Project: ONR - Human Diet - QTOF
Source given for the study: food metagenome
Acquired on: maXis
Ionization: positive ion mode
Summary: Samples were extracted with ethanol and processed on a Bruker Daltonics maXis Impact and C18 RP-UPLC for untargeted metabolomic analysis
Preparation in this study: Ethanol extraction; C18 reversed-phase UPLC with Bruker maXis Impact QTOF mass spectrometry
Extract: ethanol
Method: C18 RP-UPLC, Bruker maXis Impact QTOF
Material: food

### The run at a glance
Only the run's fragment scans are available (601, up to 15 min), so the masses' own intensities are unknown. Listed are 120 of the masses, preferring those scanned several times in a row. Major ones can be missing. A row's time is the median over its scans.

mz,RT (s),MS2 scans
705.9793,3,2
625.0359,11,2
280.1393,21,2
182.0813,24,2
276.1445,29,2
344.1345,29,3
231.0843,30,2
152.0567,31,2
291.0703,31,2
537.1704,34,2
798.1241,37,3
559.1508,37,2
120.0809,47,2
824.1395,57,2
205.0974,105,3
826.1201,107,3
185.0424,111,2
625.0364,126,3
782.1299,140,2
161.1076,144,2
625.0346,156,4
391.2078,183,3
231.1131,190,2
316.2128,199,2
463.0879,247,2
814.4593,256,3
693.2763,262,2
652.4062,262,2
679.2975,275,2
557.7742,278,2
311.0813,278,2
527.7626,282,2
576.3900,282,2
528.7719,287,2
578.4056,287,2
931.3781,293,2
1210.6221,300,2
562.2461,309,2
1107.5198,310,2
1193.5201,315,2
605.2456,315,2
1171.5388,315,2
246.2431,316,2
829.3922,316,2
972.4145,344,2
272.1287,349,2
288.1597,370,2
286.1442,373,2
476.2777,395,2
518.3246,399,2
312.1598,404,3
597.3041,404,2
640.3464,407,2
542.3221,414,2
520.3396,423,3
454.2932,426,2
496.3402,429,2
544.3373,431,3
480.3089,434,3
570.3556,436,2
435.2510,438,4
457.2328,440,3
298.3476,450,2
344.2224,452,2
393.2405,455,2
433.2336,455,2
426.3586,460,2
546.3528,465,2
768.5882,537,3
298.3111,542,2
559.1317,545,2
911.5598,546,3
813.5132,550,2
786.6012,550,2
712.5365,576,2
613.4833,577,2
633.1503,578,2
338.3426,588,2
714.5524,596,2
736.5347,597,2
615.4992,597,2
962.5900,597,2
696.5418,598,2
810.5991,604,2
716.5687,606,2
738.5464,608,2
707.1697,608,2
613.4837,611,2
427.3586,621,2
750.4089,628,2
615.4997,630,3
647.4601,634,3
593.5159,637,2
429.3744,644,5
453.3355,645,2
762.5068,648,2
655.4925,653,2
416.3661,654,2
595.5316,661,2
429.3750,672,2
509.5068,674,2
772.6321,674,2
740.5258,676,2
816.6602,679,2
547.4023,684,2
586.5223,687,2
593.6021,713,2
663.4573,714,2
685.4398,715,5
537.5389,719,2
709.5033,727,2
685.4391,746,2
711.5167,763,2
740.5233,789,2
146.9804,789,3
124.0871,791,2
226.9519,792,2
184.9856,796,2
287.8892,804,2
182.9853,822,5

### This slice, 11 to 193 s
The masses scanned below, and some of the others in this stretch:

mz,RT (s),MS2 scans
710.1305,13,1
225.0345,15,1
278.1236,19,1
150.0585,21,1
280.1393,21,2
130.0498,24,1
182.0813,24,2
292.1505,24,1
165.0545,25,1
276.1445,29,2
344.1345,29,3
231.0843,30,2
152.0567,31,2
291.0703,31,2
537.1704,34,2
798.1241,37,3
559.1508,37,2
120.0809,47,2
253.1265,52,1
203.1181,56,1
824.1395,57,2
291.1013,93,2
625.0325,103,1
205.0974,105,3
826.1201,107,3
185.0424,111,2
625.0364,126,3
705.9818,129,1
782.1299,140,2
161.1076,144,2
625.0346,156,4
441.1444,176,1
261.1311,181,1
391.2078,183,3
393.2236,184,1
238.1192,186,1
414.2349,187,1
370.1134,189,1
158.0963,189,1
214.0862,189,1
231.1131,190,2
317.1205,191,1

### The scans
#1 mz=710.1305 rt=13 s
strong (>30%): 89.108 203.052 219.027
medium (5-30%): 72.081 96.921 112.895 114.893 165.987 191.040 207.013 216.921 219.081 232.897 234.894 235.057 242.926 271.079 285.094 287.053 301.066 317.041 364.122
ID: Low-mass fragments fit 89.108 C4H13N2+, 72.081 C4H10N+. No formula scored well. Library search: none.

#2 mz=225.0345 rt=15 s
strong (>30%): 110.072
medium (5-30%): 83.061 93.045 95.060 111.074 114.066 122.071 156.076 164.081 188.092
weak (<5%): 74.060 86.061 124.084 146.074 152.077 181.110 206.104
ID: Low-mass fragments fit 95.060 C5H7N2+, 93.045 C5H5N2+. No formula scored well. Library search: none.

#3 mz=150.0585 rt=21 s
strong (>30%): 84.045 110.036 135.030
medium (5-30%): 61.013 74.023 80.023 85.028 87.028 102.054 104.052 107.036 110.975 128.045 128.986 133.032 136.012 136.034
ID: Ion formula C5H12NO2S+; adduct and structure open. Some main peaks are unassigned, so the spectrum may be mixed.

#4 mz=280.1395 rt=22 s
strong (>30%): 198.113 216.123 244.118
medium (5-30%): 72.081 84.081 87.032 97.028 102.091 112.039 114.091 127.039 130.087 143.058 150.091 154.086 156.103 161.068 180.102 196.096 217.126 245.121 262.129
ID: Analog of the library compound (CC(C)(C)C(N)C(=O)OCC(=O)C(O)C(O)C(O)CO); mass difference -14.0157, -CH2. 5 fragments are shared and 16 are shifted. Likely C11H21NO7, observed as [M+H]+. The formula is firmer than the structure.
Annotated peaks: 262.129: C11H20NO6+ (H2O lost); 244.118: C11H18NO5+ (2 H2O lost); 216.123: C10H18NO4+ (CH2O2 + H2O lost); 198.113: C10H16NO3+; 196.096: C10H14NO3+; 156.103: C8H14NO2+; 154.086: C8H12NO2+; 150.091: C9H12NO+; 130.087: C6H12NO2+; 114.091: C6H12NO+; 102.091: C5H12NO+; 97.028: C5H5O2+; 84.081: C5H10N+; 72.081: C4H10N+

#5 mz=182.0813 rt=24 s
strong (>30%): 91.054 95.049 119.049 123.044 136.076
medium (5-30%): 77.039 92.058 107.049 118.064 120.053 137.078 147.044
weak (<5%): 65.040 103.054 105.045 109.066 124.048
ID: Putatively Tyrosine (C9H11NO3, [M+H]+): NC(Cc1ccc(O)cc1)C(=O)O. (Carboxylic acids and derivatives).
Annotated peaks: 147.044: C9H7O2+ (H2O + NH3 lost); 136.076: C8H10NO+ tyrosine immonium; 123.044: C7H7O2+ (C2H5NO lost); 119.049: C8H7O+ (CH5NO2 lost); 109.066: C7H9O+ (piece *Cc1ccc(O)cc1); 107.049: C7H7O+ hydroxybenzyl; 103.054: C8H7+ (CH5NO3 lost); 95.049: C6H7O+ (piece *c1ccc(O)cc1); 91.054: C7H7+ benzyl/tropylium; 77.039: C6H5+ phenyl

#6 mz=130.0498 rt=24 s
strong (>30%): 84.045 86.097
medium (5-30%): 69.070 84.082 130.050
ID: Ion formula C5H8NO3+; adduct and structure open. Some main peaks are unassigned, so the spectrum may be mixed.

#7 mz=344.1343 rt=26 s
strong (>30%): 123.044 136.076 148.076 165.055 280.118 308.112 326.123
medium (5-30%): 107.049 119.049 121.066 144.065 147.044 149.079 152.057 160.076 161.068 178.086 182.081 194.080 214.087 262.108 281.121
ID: [M+H]+ of C15H21NO8; probably N-Fructosyl tyrosine, O=C(O)C(Cc1ccc(O)cc1)NCC1(O)OC(CO)C(O)C1O or a near isomer. Confidence 0.81. Class: Carboxylic acids and derivatives.
Annotated peaks: 326.123: C15H20NO7+ (H2O lost); 280.118: C14H18NO5+ (CH2O2 + H2O lost); 262.108: C14H16NO4+; 214.087: C13H12NO2+; 194.080: C10H12NO3+; 182.081: C9H12NO3+; 178.086: C10H12NO2+; 165.055: C9H9O3+; 160.076: C10H10NO+; 148.076: C9H10NO+; 147.044: C9H7O2+; 144.065: C6H10NO3+; 136.076: C8H10NO+; 123.044: C7H7O2+; 121.066: C8H9O+; 119.049: C8H7O+; 107.049: C7H7O+
Structure candidates for C15H21NO8 [M+H]+, most likely first: N-(1-deoxy-fructopyranos-1-yl)-tyrosine betaine, O=C(O)C(Cc1ccc(O)cc1)NCC1(O)OCC(O)C(O)C1O: 16%; N-Fructosyl tyrosine, O=C(O)C(Cc1ccc(O)cc1)NCC1(O)OC(CO)C(O)C1O: 16%; O=C(O)C(Cc1ccc(O)cc1)NCC(=O)C(O)C(O)C(O)CO: 4%; other: 64%

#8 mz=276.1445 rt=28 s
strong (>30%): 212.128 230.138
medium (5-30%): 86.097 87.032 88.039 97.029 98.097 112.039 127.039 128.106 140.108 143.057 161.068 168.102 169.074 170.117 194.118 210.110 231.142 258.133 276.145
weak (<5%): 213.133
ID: Ion formula C12H22NO6+; adduct and structure open. Confidence 1.00. Class: Carboxylic acids and derivatives.
Annotated peaks: 276.145: precursor; 230.138: C11H20NO4+ (CH2O2 lost); 212.128: C11H18NO3+ (CH2O2 + H2O lost); 194.118: C11H16NO2+; 168.102: C9H14NO2+; 140.108: C8H14NO+; 128.106: C7H14NO+; 127.039: C6H7O3+; 112.039: C5H6NO2+; 98.097: C6H12N+; 97.029: C5H5O2+; 88.039: C3H6NO2+; 86.097: C5H12N+

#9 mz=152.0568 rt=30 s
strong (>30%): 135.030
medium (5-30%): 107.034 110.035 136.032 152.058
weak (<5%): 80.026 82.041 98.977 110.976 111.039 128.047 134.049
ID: Ion formula C5H6N5O+; adduct and structure open. Confidence 1.00. Class: Imidazopyrimidines.
Annotated peaks: 152.058: precursor; 135.030: C5H3N4O+ (NH3 lost); 110.035: C4H4N3O+ (CH2N2 lost); 107.034: C4H3N4+ (CH3NO lost)

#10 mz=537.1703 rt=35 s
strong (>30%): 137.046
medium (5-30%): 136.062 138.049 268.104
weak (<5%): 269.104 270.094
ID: Ion formula C20H25N8O10+; adduct and structure open. Confidence 0.91. Class: Purine nucleosides.
Annotated peaks: 270.094: C7H16N3O8+; 137.046: C5H5N4O+; 136.062: C5H6N5+

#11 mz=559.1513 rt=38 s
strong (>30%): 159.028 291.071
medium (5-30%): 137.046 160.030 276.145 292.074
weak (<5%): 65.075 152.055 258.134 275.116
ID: Ion formula C20H24N8NaO10+; adduct and structure open. Confidence 0.99. Class: Purine nucleosides.

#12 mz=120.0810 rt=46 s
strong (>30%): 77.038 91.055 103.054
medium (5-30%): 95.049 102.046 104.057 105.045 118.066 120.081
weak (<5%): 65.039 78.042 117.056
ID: Ion formula C8H10N+; adduct and structure open. Confidence 1.00.
Annotated peaks: 120.081: precursor; 103.054: C8H7+ (NH3 lost); 91.055: C7H7+ (CH3N lost); 77.038: C6H5+ (C2H5N lost)

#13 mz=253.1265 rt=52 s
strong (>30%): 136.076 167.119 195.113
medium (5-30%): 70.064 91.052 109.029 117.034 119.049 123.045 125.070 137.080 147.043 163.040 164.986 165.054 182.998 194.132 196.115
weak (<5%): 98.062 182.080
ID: Low-mass fragments fit 123.045 C7H7O2+, 109.029 C6H5O2+. No formula scored well. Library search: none.

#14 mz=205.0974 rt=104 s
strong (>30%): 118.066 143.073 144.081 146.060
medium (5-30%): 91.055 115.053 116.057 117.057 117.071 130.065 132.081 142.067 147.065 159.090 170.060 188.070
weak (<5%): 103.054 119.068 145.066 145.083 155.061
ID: [M+H]+ of Tryptophan (C11H12N2O2); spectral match. c1(CC(N)C(=O)O)c[nH]c2ccccc12 Stereochemistry is not determined. (Indoles and derivatives).
Annotated peaks: 188.070: C11H10NO2+ (NH3 lost); 170.060: C11H8NO+ (H2O + NH3 lost); 146.060: C9H8NO+ (C2H5NO lost); 144.081: C10H10N+ (CH3NO2 lost); 143.073: C10H9N+•; 132.081: C9H10N+ (piece *Cc1c[nH]c2ccccc12); 130.065: C9H8N+ indolylmethyl (quinolinium); 118.066: C8H8N+ (piece *c1c[nH]c2ccccc12); 117.057: C8H7N+•; 115.053: C9H7+ (C2H6N2O2 lost); 91.055: C7H7+

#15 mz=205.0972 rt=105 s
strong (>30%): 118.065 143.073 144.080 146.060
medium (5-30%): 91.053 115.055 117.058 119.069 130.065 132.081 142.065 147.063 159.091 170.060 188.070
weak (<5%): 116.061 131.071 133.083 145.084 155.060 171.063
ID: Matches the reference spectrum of Tryptophan. Formula C11H12N2O2, ion [M+H]+, structure NC(Cc1c[nH]c2ccccc12)C(=O)O. No standard was run, so an isomer is possible. Compound class: Organoheterocyclic compounds / Indoles and derivatives.
Annotated peaks: 188.070: C11H10NO2+ (NH3 lost); 170.060: C11H8NO+ (H2O + NH3 lost); 159.091: C10H11N2+ tryptophan immonium; 146.060: C9H8NO+ (C2H5NO lost); 144.080: C10H10N+ (CH3NO2 lost); 143.073: C10H9N+•; 142.065: C10H8N+ (CH5NO2 lost); 132.081: C9H10N+ (piece *Cc1c[nH]c2ccccc12); 130.065: C9H8N+ indolylmethyl (quinolinium); 118.065: C8H8N+ (piece *c1c[nH]c2ccccc12); 117.058: C8H7N+•; 115.055: C9H7+ (C2H6N2O2 lost)

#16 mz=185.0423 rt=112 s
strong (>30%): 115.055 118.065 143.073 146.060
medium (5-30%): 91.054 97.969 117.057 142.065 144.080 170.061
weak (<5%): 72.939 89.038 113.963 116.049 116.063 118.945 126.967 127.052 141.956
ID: No formula scored well. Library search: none.

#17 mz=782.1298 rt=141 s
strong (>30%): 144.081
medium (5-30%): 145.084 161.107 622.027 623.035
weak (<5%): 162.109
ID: Low-mass fragments fit 161.107 C10H13N2+, 144.081 C10H10N+. No formula scored well. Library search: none.

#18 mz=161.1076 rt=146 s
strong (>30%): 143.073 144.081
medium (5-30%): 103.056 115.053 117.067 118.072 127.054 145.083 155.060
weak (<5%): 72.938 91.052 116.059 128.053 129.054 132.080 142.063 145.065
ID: Likely Tryptamine, NCCc1c[nH]c2ccccc12 (C10H12N2, [M+H]+). Confidence 0.83. Class: Indoles and derivatives.
Annotated peaks: 144.081: C10H10N+ (NH3 lost); 143.073: C10H9N+•
Structure candidates for C10H12N2 [M+H]+, most likely first: Tryptamine, NCCc1c[nH]c2ccccc12: 83%; other: 17%

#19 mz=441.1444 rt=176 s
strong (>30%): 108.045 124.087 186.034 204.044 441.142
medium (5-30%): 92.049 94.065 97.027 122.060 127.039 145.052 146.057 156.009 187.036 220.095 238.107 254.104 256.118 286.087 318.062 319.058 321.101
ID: Likely Cc1cc(C)nc(NS(=O)(=O)c2ccc(NC3OC(CO)C(O)C(O)C3O)cc2)n1 (C18H24N4O7S, [M+H]+). Confidence 0.73. Class: Benzene and substituted derivatives.
Annotated peaks: 441.142: precursor; 318.062: C15H12NO7+; 286.087: C13H18O5S+•; 256.118: C12H18NO5+ (piece *c1ccc(NC2OC(CO)C(O)C(O)C2O)cc1); 238.107: C12H16NO4+; 146.057: C4H8N3O3+; 145.052: C7H5N4+; 127.039: C6H7O3+; 124.087: C6H10N3+ (piece *Nc1nc(C)cc(C)n1); 122.060: C7H8NO+; 108.045: C6H6NO+; 97.027: C3H3N3O+•; 94.065: C6H8N+; 92.049: C6H6N+
Structure candidates for C18H24N4O7S [M+H]+, most likely first: Cc1cc(C)nc(NS(=O)(=O)c2ccc(NC3OC(CO)C(O)C(O)C3O)cc2)n1: 73%; other: 27%

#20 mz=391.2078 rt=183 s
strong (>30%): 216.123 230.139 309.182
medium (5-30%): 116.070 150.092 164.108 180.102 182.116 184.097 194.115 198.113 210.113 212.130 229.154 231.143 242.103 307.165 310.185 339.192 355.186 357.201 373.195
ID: Likely formula C17H30N2O8 ([M+H]+, ion C17H31N2O8+). Confidence 0.96. Class: Carboxylic acids and derivatives.
Annotated peaks: 355.186: C17H27N2O6+ (2 H2O lost); 307.165: C16H23N2O4+; 242.103: C11H16NO5+; 230.139: C11H20NO4+; 229.154: C11H21N2O3+; 216.123: C10H18NO4+; 212.130: C14H16N2+•; 210.113: C11H16NO3+; 198.113: C10H16NO3+; 184.097: C9H14NO3+; 180.102: C10H14NO2+; 150.092: C9H12NO+; 116.070: C5H10NO2+
Structure candidates for C17H30N2O8 [M+H]+, most likely first: CC(C)CC(NCC(=O)C(O)C(O)C(O)CO)C(=O)N1CCCC1C(=O)O (in silico): 12%; CCC(C)C(NCC(=O)C(O)C(O)C(O)CO)C(=O)N1CCCC1C(=O)O (in silico): 4%; other: 84%

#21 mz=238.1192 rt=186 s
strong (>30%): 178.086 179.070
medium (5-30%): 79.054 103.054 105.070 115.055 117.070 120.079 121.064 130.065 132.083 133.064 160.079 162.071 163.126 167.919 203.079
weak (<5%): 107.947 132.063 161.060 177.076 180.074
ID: Low-mass fragments fit 130.065 C9H8N+, 117.070 C9H9+, 115.055 C9H7+, 105.070 C8H9+, 103.054 C8H7+, 79.054 C6H7+. Formula candidates: C11H16N3O3+, score 0.33. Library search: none.

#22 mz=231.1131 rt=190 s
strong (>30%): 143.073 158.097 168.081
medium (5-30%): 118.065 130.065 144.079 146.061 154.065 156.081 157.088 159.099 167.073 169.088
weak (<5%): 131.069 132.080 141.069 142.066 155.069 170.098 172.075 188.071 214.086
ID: [M+H]+ of Tetrahydroharman-3-carboxylic acid (C13H14N2O2); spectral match. C1(C)NC(C(=O)O)Cc2c1[nH]c1ccccc21. (Alkaloids and derivatives > Harmala alkaloids).
Annotated peaks: 214.086: C13H12NO2+ (NH3 lost); 188.071: C11H10NO2+ (C2H5N lost); 168.081: C12H10N+ (CH5NO2 lost); 158.097: C11H12N+ (C2H3NO2 lost); 157.088: C11H11N+•; 156.081: C11H10N+ (C2H5NO2 lost); 154.065: C11H8N+ (C2H7NO2 lost); 146.061: C9H8NO+ (C4H7NO lost); 143.073: C10H9N+•; 142.066: C10H8N+ (C3H7NO2 lost); 130.065: C9H8N+ indolylmethyl (quinolinium); 118.065: C8H8N+

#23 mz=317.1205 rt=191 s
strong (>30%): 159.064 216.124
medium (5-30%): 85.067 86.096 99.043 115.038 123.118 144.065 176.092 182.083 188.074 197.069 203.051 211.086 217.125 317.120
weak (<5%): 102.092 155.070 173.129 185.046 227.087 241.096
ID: Tentative composition C12H22NaO8+. A better scan would help confirm this. Some main peaks are unassigned, so the spectrum may be mixed.

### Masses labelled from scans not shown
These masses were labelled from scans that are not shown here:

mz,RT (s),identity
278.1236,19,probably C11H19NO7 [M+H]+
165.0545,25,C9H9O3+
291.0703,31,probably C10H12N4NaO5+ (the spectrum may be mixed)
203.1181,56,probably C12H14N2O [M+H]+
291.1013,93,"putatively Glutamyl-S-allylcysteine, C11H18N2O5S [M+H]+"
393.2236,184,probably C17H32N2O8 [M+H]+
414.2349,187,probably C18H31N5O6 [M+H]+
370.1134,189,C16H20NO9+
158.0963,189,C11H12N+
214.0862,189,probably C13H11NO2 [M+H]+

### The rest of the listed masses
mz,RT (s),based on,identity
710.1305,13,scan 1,unknown
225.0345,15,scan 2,unknown
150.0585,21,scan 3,probably C5H12NO2S+ (the spectrum may be mixed)
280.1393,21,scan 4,probably C11H21NO7 [M+H]+
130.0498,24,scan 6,probably C5H8NO3+ (the spectrum may be mixed)
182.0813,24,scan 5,"putatively Tyrosine, C9H11NO3 [M+H]+"
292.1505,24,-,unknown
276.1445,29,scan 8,C12H22NO6+
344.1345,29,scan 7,"likely N-Fructosyl tyrosine or an isomer, C15H21NO8 [M+H]+"
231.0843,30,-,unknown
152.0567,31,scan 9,C5H6N5O+
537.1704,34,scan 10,C20H25N8O10+
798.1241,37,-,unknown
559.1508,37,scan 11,C20H24N8NaO10+
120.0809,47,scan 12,C8H10N+
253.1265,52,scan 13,unknown
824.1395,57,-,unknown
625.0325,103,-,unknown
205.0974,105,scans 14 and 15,"putatively Tryptophan, C11H12N2O2 [M+H]+"
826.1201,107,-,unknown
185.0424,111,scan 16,unknown
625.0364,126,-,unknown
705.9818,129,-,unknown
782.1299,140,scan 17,unknown
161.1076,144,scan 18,"likely Tryptamine, C10H12N2 [M+H]+"
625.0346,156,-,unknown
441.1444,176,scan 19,"likely Cc1cc(C)nc(NS(=O)(=O)c2ccc(NC3OC(CO)C(O)C(O)C3O)cc2)n1, C18H24N4O7S [M+H]+"
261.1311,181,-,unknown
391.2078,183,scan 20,probably C17H30N2O8 [M+H]+
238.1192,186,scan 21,unknown
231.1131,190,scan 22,"putatively Tetrahydroharman-3-carboxylic acid, C13H14N2O2 [M+H]+"
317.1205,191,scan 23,tentatively C12H22NaO8+ (the spectrum may be mixed)